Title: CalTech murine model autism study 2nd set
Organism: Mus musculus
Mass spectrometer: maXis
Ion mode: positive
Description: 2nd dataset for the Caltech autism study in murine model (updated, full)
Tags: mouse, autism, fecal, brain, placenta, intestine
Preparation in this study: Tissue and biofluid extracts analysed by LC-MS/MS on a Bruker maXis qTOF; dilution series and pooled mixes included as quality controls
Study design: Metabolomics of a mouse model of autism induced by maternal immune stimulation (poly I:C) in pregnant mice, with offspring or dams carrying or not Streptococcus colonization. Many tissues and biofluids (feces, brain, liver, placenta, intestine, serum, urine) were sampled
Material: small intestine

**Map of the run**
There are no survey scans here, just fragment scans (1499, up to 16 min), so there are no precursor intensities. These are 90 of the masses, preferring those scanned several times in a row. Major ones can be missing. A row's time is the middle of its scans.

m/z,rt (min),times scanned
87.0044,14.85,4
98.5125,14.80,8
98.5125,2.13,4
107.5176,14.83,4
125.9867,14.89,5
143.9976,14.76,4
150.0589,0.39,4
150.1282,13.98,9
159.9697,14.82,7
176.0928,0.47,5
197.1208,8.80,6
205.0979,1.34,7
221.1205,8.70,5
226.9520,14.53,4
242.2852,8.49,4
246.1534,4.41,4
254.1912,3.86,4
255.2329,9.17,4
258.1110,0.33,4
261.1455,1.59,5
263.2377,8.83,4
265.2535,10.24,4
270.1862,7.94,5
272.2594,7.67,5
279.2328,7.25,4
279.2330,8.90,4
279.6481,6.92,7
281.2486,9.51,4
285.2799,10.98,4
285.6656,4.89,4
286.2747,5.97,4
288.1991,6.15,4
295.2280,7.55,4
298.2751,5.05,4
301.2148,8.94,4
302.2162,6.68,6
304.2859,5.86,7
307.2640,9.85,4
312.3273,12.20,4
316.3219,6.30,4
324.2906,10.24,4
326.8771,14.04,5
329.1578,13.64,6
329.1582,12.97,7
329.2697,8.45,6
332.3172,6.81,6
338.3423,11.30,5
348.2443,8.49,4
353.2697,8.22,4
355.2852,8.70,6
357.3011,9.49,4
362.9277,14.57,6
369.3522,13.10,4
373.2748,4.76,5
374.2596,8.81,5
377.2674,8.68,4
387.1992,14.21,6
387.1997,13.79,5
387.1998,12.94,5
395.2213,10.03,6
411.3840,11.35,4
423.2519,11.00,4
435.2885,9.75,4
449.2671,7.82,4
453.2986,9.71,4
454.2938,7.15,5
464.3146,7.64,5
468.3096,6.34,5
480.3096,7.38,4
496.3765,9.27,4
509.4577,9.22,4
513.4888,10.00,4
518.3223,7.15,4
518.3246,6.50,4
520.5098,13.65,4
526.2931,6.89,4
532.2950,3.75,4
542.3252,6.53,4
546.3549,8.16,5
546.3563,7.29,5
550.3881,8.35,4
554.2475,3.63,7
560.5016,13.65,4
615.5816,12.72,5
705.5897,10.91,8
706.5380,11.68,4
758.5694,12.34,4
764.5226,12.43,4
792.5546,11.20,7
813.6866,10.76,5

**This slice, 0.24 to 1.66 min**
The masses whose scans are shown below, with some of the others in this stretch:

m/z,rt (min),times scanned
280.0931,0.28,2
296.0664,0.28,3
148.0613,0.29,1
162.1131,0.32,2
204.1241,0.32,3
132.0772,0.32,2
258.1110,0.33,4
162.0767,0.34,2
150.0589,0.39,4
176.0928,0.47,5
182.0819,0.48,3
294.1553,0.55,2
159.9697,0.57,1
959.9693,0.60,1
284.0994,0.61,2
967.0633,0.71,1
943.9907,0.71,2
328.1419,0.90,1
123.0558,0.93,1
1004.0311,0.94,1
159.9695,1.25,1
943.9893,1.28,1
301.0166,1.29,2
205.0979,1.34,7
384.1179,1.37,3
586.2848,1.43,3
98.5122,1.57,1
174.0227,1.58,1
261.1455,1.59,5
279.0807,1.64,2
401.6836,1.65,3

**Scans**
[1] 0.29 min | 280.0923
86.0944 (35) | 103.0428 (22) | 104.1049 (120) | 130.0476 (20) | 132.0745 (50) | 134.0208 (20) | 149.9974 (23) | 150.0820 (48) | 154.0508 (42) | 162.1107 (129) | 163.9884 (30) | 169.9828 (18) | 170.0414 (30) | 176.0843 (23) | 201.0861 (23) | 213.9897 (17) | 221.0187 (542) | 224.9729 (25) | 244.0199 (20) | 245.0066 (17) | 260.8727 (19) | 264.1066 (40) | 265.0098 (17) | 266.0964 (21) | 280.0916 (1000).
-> Tentatively Glycero-3-phosphocholine, C[N+](C)(C)CCOP(=O)([O-])OCC(O)CO (C8H20NO6P, [M+Na]+).
Peaks: 154.0508 = C7H8NO3+; 221.0187 = C5H11NaO6P+ (loss of C3H9N); 280.0916 = precursor
Possible structures for C8H20NO6P [M+Na]+ (probability): 0.58 Glycero-3-phosphocholine, C[N+](C)(C)CCOP(=O)([O-])OCC(O)CO; 0.08 beta-glycerylphosphocholine, C[N+](C)(C)CCOP(=O)([O-])OC(CO)CO; 0.34 not listed

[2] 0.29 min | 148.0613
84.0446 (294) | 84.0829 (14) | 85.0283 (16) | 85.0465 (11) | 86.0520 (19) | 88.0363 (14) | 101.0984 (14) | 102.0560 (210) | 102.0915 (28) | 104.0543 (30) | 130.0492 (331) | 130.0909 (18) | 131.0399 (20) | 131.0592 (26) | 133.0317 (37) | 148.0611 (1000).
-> Tentatively glutamic acid, NC(CCC(=O)O)C(=O)O (C5H9NO4, [M+H]+). This scan alone may not settle the call.
Peaks: 84.0446 = C4H6NO+ (loss of CH2O2 + H2O); 85.0283 = C4H5O2+ (loss of CH5NO2); 102.0560 = C4H8NO2+ (loss of CH2O2); 130.0492 = C5H8NO3+ (loss of H2O); 148.0611 = precursor
Possible structures for C5H9NO4 [M+H]+ (probability): 0.61 glutamic acid, NC(CCC(=O)O)C(=O)O; 0.39 not listed

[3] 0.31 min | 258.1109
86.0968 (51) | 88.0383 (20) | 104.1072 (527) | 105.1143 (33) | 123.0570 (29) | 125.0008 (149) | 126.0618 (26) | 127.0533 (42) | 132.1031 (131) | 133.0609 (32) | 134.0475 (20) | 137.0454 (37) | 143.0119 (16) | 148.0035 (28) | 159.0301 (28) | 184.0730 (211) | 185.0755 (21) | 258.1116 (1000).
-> Comes out with scan 1, and together they fit one molecule, C8H20NO6P, as [M+Na]+ there and [M+H]+ here. The ion is then C8H21NO6P+.
Peaks: 86.0968 = C5H12N+; 104.1072 = C5H14NO+; 125.0008 = C2H6O4P+; 132.1031 = C6H14NO2+; 184.0730 = C5H15NO4P+ (loss of C3H6O2); 258.1116 = precursor

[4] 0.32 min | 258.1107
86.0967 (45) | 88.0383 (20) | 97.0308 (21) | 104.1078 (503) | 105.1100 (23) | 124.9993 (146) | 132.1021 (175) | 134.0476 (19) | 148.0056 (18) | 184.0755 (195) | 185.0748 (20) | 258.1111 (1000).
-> Appears at about the same time as scan 1, and the two masses fit one molecule, C8H20NO6P, as [M+Na]+ there and [M+H]+ here. The ion is then C8H21NO6P+.
Peaks: 86.0967 = C5H12N+; 104.1078 = C5H14NO+; 124.9993 = C2H6O4P+; 132.1021 = C6H14NO2+; 258.1111 = precursor

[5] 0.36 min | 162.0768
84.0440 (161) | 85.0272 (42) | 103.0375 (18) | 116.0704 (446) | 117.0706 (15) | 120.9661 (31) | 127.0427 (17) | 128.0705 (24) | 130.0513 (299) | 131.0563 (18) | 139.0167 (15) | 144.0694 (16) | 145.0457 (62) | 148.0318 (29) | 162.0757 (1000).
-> Level 2: Glutamic acid gamma methyl ester | C6H11NO4 | [M+H]+ | COC(=O)CCC(N)C(=O)O.
Peaks: 84.0440 = C4H6NO+ (loss of C2H6O3); 116.0704 = C5H10NO2+ (loss of CH2O2); 162.0757 = precursor

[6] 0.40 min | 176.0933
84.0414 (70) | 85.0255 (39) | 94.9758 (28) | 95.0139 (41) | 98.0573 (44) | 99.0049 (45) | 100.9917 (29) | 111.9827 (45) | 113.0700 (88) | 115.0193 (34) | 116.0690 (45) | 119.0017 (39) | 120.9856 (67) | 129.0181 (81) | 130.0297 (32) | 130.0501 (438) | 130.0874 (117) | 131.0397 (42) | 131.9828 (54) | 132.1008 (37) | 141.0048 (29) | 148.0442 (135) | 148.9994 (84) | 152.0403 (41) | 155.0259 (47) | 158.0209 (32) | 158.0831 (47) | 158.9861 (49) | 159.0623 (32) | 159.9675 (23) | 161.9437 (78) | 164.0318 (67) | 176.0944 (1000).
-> Losses from the precursor: H2O to 158.0831, CH2O2 to 130.0874, C2H6O to 130.0501. Low-mass fragments fit 130.0501 C5H8NO3+.

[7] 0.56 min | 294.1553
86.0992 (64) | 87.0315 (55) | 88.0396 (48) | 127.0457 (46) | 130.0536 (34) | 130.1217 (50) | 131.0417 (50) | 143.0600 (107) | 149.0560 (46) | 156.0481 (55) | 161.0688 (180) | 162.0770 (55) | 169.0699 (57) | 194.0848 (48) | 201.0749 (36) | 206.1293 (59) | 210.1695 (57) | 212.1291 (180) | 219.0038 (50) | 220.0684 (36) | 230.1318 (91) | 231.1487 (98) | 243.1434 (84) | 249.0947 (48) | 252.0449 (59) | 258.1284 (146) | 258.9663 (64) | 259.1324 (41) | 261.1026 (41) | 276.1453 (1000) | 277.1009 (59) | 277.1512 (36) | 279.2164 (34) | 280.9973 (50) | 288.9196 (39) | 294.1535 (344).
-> Best ion formula, uncertain: C12H24NO7+.
Peaks: 88.0396 = C3H6NO2+; 162.0770 = C6H12NO4+; 212.1291 = C11H18NO3+; 276.1453 = C12H22NO6+ (loss of H2O); 294.1535 = precursor

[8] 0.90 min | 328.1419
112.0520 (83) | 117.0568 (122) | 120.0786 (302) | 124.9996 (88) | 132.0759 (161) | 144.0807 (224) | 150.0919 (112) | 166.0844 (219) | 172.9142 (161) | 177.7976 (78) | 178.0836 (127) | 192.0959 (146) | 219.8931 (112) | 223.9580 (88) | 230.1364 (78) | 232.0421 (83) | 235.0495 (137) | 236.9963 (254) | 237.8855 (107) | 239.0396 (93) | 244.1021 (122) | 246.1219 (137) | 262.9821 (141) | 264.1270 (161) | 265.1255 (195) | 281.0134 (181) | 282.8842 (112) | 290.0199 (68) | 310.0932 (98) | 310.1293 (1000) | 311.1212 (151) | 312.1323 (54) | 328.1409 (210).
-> Low-mass fragments fit 150.0919 C9H12NO+, 144.0807 C10H10N+.

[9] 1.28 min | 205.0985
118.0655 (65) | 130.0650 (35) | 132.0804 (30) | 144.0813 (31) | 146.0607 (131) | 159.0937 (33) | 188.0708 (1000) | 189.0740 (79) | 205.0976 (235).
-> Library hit: Tryptophan; C11H12N2O2; [M+H]+; c1(CC(N)C(=O)O)c[nH]c2ccccc12. Ambiguous: O=C(O)CNCc1c[nH]c2ccccc12 fits too.
Peaks: 118.0655 = C8H8N+ (loss of C3H5NO2); 132.0804 = C9H10N+ (loss of C2H3NO2); 144.0813 = C10H10N+ (loss of CH3NO2); 146.0607 = C9H8NO+ (loss of C2H5NO); 188.0708 = C11H10NO2+ (loss of NH3); 205.0976 = precursor

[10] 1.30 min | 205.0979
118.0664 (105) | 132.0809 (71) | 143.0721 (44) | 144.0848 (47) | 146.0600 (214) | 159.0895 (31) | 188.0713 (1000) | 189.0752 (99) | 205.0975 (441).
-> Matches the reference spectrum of Tryptophan. Formula C11H12N2O2, ion [M+H]+, structure NC(Cc1c[nH]c2ccccc12)C(=O)O. Alternative with the same formula: O=C(O)CNCc1c[nH]c2ccccc12.
Peaks: 132.0809 = C9H10N+ (loss of C2H3NO2); 146.0600 = C9H8NO+ (loss of C2H5NO); 188.0713 = C11H10NO2+ (loss of NH3); 205.0975 = precursor

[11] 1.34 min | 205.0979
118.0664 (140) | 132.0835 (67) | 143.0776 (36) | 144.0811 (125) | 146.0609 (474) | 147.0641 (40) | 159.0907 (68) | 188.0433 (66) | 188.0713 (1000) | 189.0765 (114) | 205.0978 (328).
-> Putatively Tryptophan (C11H12N2O2, [M+H]+): NC(Cc1c[nH]c2ccccc12)C(=O)O Alternative with the same formula: O=C(O)CNCc1c[nH]c2ccccc12. Belongs to Indoles and derivatives.
Peaks: 144.0811 = C10H10N+ (loss of CH3NO2); 146.0609 = C9H8NO+ (loss of C2H5NO); 188.0713 = C11H10NO2+ (loss of NH3); 205.0978 = precursor

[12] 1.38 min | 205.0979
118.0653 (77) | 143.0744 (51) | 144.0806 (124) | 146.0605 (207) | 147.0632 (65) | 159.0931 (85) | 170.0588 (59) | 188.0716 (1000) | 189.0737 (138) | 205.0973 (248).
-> [M+H]+ of Tryptophan (C11H12N2O2); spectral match. NC(Cc1c[nH]c2ccccc12)C(=O)O Alternative with the same formula: O=C(O)CNCc1c[nH]c2ccccc12.
Peaks: 118.0653 = C8H8N+ (loss of C3H5NO2); 144.0806 = C10H10N+ (loss of CH3NO2); 146.0605 = C9H8NO+ (loss of C2H5NO); 188.0716 = C11H10NO2+ (loss of NH3); 205.0973 = precursor

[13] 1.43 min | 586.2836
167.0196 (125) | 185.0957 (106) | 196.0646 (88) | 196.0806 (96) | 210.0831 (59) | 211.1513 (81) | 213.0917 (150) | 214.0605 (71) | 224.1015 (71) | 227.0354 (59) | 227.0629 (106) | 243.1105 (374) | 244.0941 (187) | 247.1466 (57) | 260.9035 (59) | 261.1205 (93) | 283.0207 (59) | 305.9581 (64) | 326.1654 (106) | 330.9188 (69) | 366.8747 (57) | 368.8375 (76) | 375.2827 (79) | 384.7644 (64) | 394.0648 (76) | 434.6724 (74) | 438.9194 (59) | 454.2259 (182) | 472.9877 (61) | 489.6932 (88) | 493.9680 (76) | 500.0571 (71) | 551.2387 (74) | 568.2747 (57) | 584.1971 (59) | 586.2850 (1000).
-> Likely formula C24H39N7O10 ([M+H]+, ion C24H40N7O10+). Likely class: Polypeptides. This scan alone may not settle the call.
Peaks: 185.0957 = C13H13O+; 213.0917 = C14H13O2+; 214.0605 = C9H6N6O+•; 227.0629 = C4H11N4O7+; 261.1205 = C9H17N4O5+; 454.2259 = C15H32N7O9+; 568.2747 = C24H38N7O9+ (loss of H2O); 586.2850 = precursor

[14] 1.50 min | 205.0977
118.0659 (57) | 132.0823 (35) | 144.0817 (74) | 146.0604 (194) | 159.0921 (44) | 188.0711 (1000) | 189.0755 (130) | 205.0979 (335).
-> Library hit: Tryptophan; C11H12N2O2; [M+H]+; NC(Cc1c[nH]c2ccccc12)C(=O)O. Ambiguous: O=C(O)CNCc1c[nH]c2ccccc12 fits too.
Peaks: 118.0659 = C8H8N+ (loss of C3H5NO2); 144.0817 = C10H10N+ (loss of CH3NO2); 146.0604 = C9H8NO+ (loss of C2H5NO); 159.0921 = C10H11N2+ (loss of CH2O2); 188.0711 = C11H10NO2+ (loss of NH3); 205.0979 = precursor

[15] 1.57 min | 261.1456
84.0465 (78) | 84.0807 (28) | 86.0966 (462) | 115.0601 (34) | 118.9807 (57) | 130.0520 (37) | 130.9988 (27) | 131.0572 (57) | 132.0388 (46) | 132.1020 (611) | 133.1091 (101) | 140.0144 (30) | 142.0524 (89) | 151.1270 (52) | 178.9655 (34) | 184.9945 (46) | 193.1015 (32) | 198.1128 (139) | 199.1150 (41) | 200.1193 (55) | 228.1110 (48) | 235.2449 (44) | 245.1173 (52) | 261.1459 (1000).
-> Likely formula C11H20N2O5 ([M+H]+, ion C11H21N2O5+). Likely class: Carboxylic acids and derivatives.
Peaks: 84.0807 = C5H10N+; 86.0966 = C5H12N+; 132.1020 = C6H14NO2+; 142.0524 = C9H6N2+•; 198.1128 = C10H16NO3+ (loss of CH5NO2); 261.1459 = precursor
Possible structures for C11H20N2O5 [M+H]+ (probability): 0.44 gamma-Glutamylleucine, CC(C)CC(NC(=O)CCC(N)C(=O)O)C(=O)O; 0.17 gamma-Glu-Ile, CCC(C)C(NC(=O)CCC(N)C(=O)O)C(=O)O; 0.04 Glu-Leu, CC(C)CC(NC(=O)C(N)CCC(=O)O)C(=O)O; 0.04 2-[[(4S)-4-amino-4-carboxybutanoyl]amino]hexanoic acid, CCCCC(NC(=O)CCC(N)C(=O)O)C(=O)O; 0.31 not listed

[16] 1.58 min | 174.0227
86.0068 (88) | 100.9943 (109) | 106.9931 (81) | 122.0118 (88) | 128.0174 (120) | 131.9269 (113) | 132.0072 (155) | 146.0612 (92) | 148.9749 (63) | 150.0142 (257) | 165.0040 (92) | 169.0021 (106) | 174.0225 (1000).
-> Ion formula C6H8NO3S+; adduct and structure open. This scan alone may not settle the call.

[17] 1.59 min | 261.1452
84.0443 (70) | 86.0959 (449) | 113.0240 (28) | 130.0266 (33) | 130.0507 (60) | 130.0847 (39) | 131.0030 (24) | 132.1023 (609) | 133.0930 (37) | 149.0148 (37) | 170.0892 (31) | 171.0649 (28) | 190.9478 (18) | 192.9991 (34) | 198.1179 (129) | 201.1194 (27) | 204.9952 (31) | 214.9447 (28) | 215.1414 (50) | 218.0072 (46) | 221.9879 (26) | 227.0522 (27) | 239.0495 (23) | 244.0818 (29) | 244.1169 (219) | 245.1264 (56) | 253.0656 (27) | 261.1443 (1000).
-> Likely gamma-Glutamylleucine, CC(C)CC(NC(=O)CCC(N)C(=O)O)C(=O)O or a close isomer (C11H20N2O5, [M+H]+). Likely class: Carboxylic acids and derivatives. This scan alone may not settle the call.
Peaks: 84.0443 = C4H6NO+; 86.0959 = C5H12N+; 113.0240 = C5H5O3+; 130.0507 = C5H8NO3+; 132.1023 = C6H14NO2+; 171.0649 = C8H11O4+ (loss of C3H10N2O); 261.1443 = precursor
Possible structures for C11H20N2O5 [M+H]+ (probability): 0.40 gamma-Glutamylleucine, CC(C)CC(NC(=O)CCC(N)C(=O)O)C(=O)O; 0.17 gamma-Glu-Ile, CCC(C)C(NC(=O)CCC(N)C(=O)O)C(=O)O; 0.04 2-[[(4S)-4-amino-4-carboxybutanoyl]amino]hexanoic acid, CCCCC(NC(=O)CCC(N)C(=O)O)C(=O)O; 0.39 not listed

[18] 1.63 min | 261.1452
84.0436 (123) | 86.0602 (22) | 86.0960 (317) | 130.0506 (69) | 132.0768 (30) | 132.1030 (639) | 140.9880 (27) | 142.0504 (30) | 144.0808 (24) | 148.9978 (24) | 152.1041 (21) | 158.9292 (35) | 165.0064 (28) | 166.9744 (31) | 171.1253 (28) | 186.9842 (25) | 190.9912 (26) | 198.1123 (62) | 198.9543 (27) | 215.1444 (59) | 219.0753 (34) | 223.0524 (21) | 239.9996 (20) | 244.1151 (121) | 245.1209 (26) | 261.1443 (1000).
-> [M+H]+ of C11H20N2O5: gamma-Glutamylleucine, CC(C)CC(NC(=O)CCC(N)C(=O)O)C(=O)O, or an isomer much like it. Likely class: Carboxylic acids and derivatives.
Peaks: 84.0436 = C4H6NO+; 86.0960 = C5H12N+; 130.0506 = C5H8NO3+; 132.1030 = C6H14NO2+; 142.0504 = C6H8NO3+; 198.1123 = C10H16NO3+ (loss of CH5NO2); 261.1443 = precursor
Possible structures for C11H20N2O5 [M+H]+ (probability): 0.44 gamma-Glutamylleucine, CC(C)CC(NC(=O)CCC(N)C(=O)O)C(=O)O; 0.19 gamma-Glu-Ile, CCC(C)C(NC(=O)CCC(N)C(=O)O)C(=O)O; 0.04 2-[[(4S)-4-amino-4-carboxybutanoyl]amino]hexanoic acid, CCCCC(NC(=O)CCC(N)C(=O)O)C(=O)O; 0.33 not listed

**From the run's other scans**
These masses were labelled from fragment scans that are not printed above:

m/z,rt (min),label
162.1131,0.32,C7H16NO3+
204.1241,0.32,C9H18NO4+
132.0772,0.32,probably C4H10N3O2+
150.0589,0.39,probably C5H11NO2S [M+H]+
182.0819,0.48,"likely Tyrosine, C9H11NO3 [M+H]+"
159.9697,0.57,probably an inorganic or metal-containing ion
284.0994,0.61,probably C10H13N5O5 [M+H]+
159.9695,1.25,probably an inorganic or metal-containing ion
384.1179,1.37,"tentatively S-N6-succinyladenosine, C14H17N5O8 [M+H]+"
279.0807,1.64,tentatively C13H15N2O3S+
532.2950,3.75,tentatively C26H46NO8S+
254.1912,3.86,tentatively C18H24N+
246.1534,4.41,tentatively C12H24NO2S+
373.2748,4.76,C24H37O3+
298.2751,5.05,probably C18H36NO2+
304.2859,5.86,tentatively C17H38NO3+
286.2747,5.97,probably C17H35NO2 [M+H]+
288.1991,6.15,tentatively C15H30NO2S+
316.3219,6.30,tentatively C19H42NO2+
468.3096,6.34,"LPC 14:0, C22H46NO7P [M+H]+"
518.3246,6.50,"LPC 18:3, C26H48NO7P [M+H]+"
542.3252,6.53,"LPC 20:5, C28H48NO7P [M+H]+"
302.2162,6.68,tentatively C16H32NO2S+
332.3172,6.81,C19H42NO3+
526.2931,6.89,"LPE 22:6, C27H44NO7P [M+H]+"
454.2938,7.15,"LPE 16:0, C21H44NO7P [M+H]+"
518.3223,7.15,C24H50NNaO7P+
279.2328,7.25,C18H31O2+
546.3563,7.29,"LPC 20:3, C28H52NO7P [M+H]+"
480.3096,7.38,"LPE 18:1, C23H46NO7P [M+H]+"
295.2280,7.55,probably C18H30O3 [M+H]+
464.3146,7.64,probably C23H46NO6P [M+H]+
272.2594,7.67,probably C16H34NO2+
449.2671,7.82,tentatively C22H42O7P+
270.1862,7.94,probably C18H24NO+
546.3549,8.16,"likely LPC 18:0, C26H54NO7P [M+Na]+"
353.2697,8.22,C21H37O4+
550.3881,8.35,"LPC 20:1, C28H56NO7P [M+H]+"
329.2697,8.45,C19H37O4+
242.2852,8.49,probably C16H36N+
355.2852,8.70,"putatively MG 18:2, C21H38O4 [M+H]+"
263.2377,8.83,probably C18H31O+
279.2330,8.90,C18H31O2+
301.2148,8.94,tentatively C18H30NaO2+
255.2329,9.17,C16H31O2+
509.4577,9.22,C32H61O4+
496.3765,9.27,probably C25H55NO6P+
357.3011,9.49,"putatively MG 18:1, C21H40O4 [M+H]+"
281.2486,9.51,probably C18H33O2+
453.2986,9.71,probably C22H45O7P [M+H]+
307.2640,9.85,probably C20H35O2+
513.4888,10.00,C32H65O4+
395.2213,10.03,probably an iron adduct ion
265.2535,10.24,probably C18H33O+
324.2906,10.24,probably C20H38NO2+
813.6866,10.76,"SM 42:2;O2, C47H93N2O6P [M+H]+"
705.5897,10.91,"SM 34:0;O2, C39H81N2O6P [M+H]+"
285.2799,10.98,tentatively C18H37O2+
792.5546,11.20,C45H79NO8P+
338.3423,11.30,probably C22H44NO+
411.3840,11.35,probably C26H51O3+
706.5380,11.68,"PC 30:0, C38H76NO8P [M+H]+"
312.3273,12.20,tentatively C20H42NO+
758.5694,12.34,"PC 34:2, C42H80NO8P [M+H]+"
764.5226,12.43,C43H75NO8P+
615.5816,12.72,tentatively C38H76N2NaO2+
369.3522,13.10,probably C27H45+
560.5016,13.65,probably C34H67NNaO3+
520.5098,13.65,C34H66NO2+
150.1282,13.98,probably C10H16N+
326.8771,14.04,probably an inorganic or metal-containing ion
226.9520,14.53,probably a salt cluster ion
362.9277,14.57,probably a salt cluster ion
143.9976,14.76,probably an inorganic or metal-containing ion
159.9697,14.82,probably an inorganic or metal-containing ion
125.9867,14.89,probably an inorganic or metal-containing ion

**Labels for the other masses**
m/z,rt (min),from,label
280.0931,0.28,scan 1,"tentatively Glycero-3-phosphocholine, C8H20NO6P [M+Na]+"
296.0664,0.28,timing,probably [M+K]+ of the molecule that gives 280.0931 (tentatively Glycero-3-phosphocholine)
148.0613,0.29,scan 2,"tentatively glutamic acid, C5H9NO4 [M+H]+"
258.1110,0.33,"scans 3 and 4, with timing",probably [M+H]+ of the molecule that gives 280.0931 (tentatively Glycero-3-phosphocholine)
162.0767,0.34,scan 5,"putatively Glutamic acid gamma methyl ester, C6H11NO4 [M+H]+"
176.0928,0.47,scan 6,unassigned
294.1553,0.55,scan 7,tentatively C12H24NO7+
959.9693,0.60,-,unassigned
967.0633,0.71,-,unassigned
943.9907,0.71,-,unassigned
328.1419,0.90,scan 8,unassigned
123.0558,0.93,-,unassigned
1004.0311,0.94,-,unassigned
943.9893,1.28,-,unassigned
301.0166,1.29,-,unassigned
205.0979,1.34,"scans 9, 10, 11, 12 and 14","putatively Tryptophan or an isomer, C11H12N2O2 [M+H]+"
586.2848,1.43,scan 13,probably C24H39N7O10 [M+H]+
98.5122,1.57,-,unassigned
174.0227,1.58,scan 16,probably C6H8NO3S+
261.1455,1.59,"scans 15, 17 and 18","likely gamma-Glutamylleucine or an isomer, C11H20N2O5 [M+H]+"
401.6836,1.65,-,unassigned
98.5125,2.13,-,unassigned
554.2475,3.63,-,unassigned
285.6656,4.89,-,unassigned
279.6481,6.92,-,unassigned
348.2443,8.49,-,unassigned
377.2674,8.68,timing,probably [M+Na]+ of the molecule that gives 355.2852 (putatively MG 18:2)
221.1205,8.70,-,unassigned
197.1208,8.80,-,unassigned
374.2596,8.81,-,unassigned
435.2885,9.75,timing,probably [M+H-H2O]+ of the molecule that gives 453.2986 (C22H45O7P)
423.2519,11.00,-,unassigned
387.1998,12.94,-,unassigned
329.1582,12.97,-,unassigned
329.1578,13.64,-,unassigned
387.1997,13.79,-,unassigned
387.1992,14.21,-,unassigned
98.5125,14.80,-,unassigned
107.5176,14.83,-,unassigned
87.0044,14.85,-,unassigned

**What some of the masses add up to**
- At 0.28 min, 3 masses probably come from one molecule, tentatively Glycero-3-phosphocholine (C8H20NO6P): 280.0931 [M+Na]+, 258.1110 [M+H]+ and 296.0664 [M+K]+.
- At 8.70 min, 2 masses probably come from one molecule, putatively MG 18:2 (C21H38O4): 355.2852 [M+H]+ and 377.2674 [M+Na]+.
- At 9.71 min, 2 masses probably come from one molecule, C22H45O7P: 453.2986 [M+H]+ and 435.2885 [M+H-H2O]+.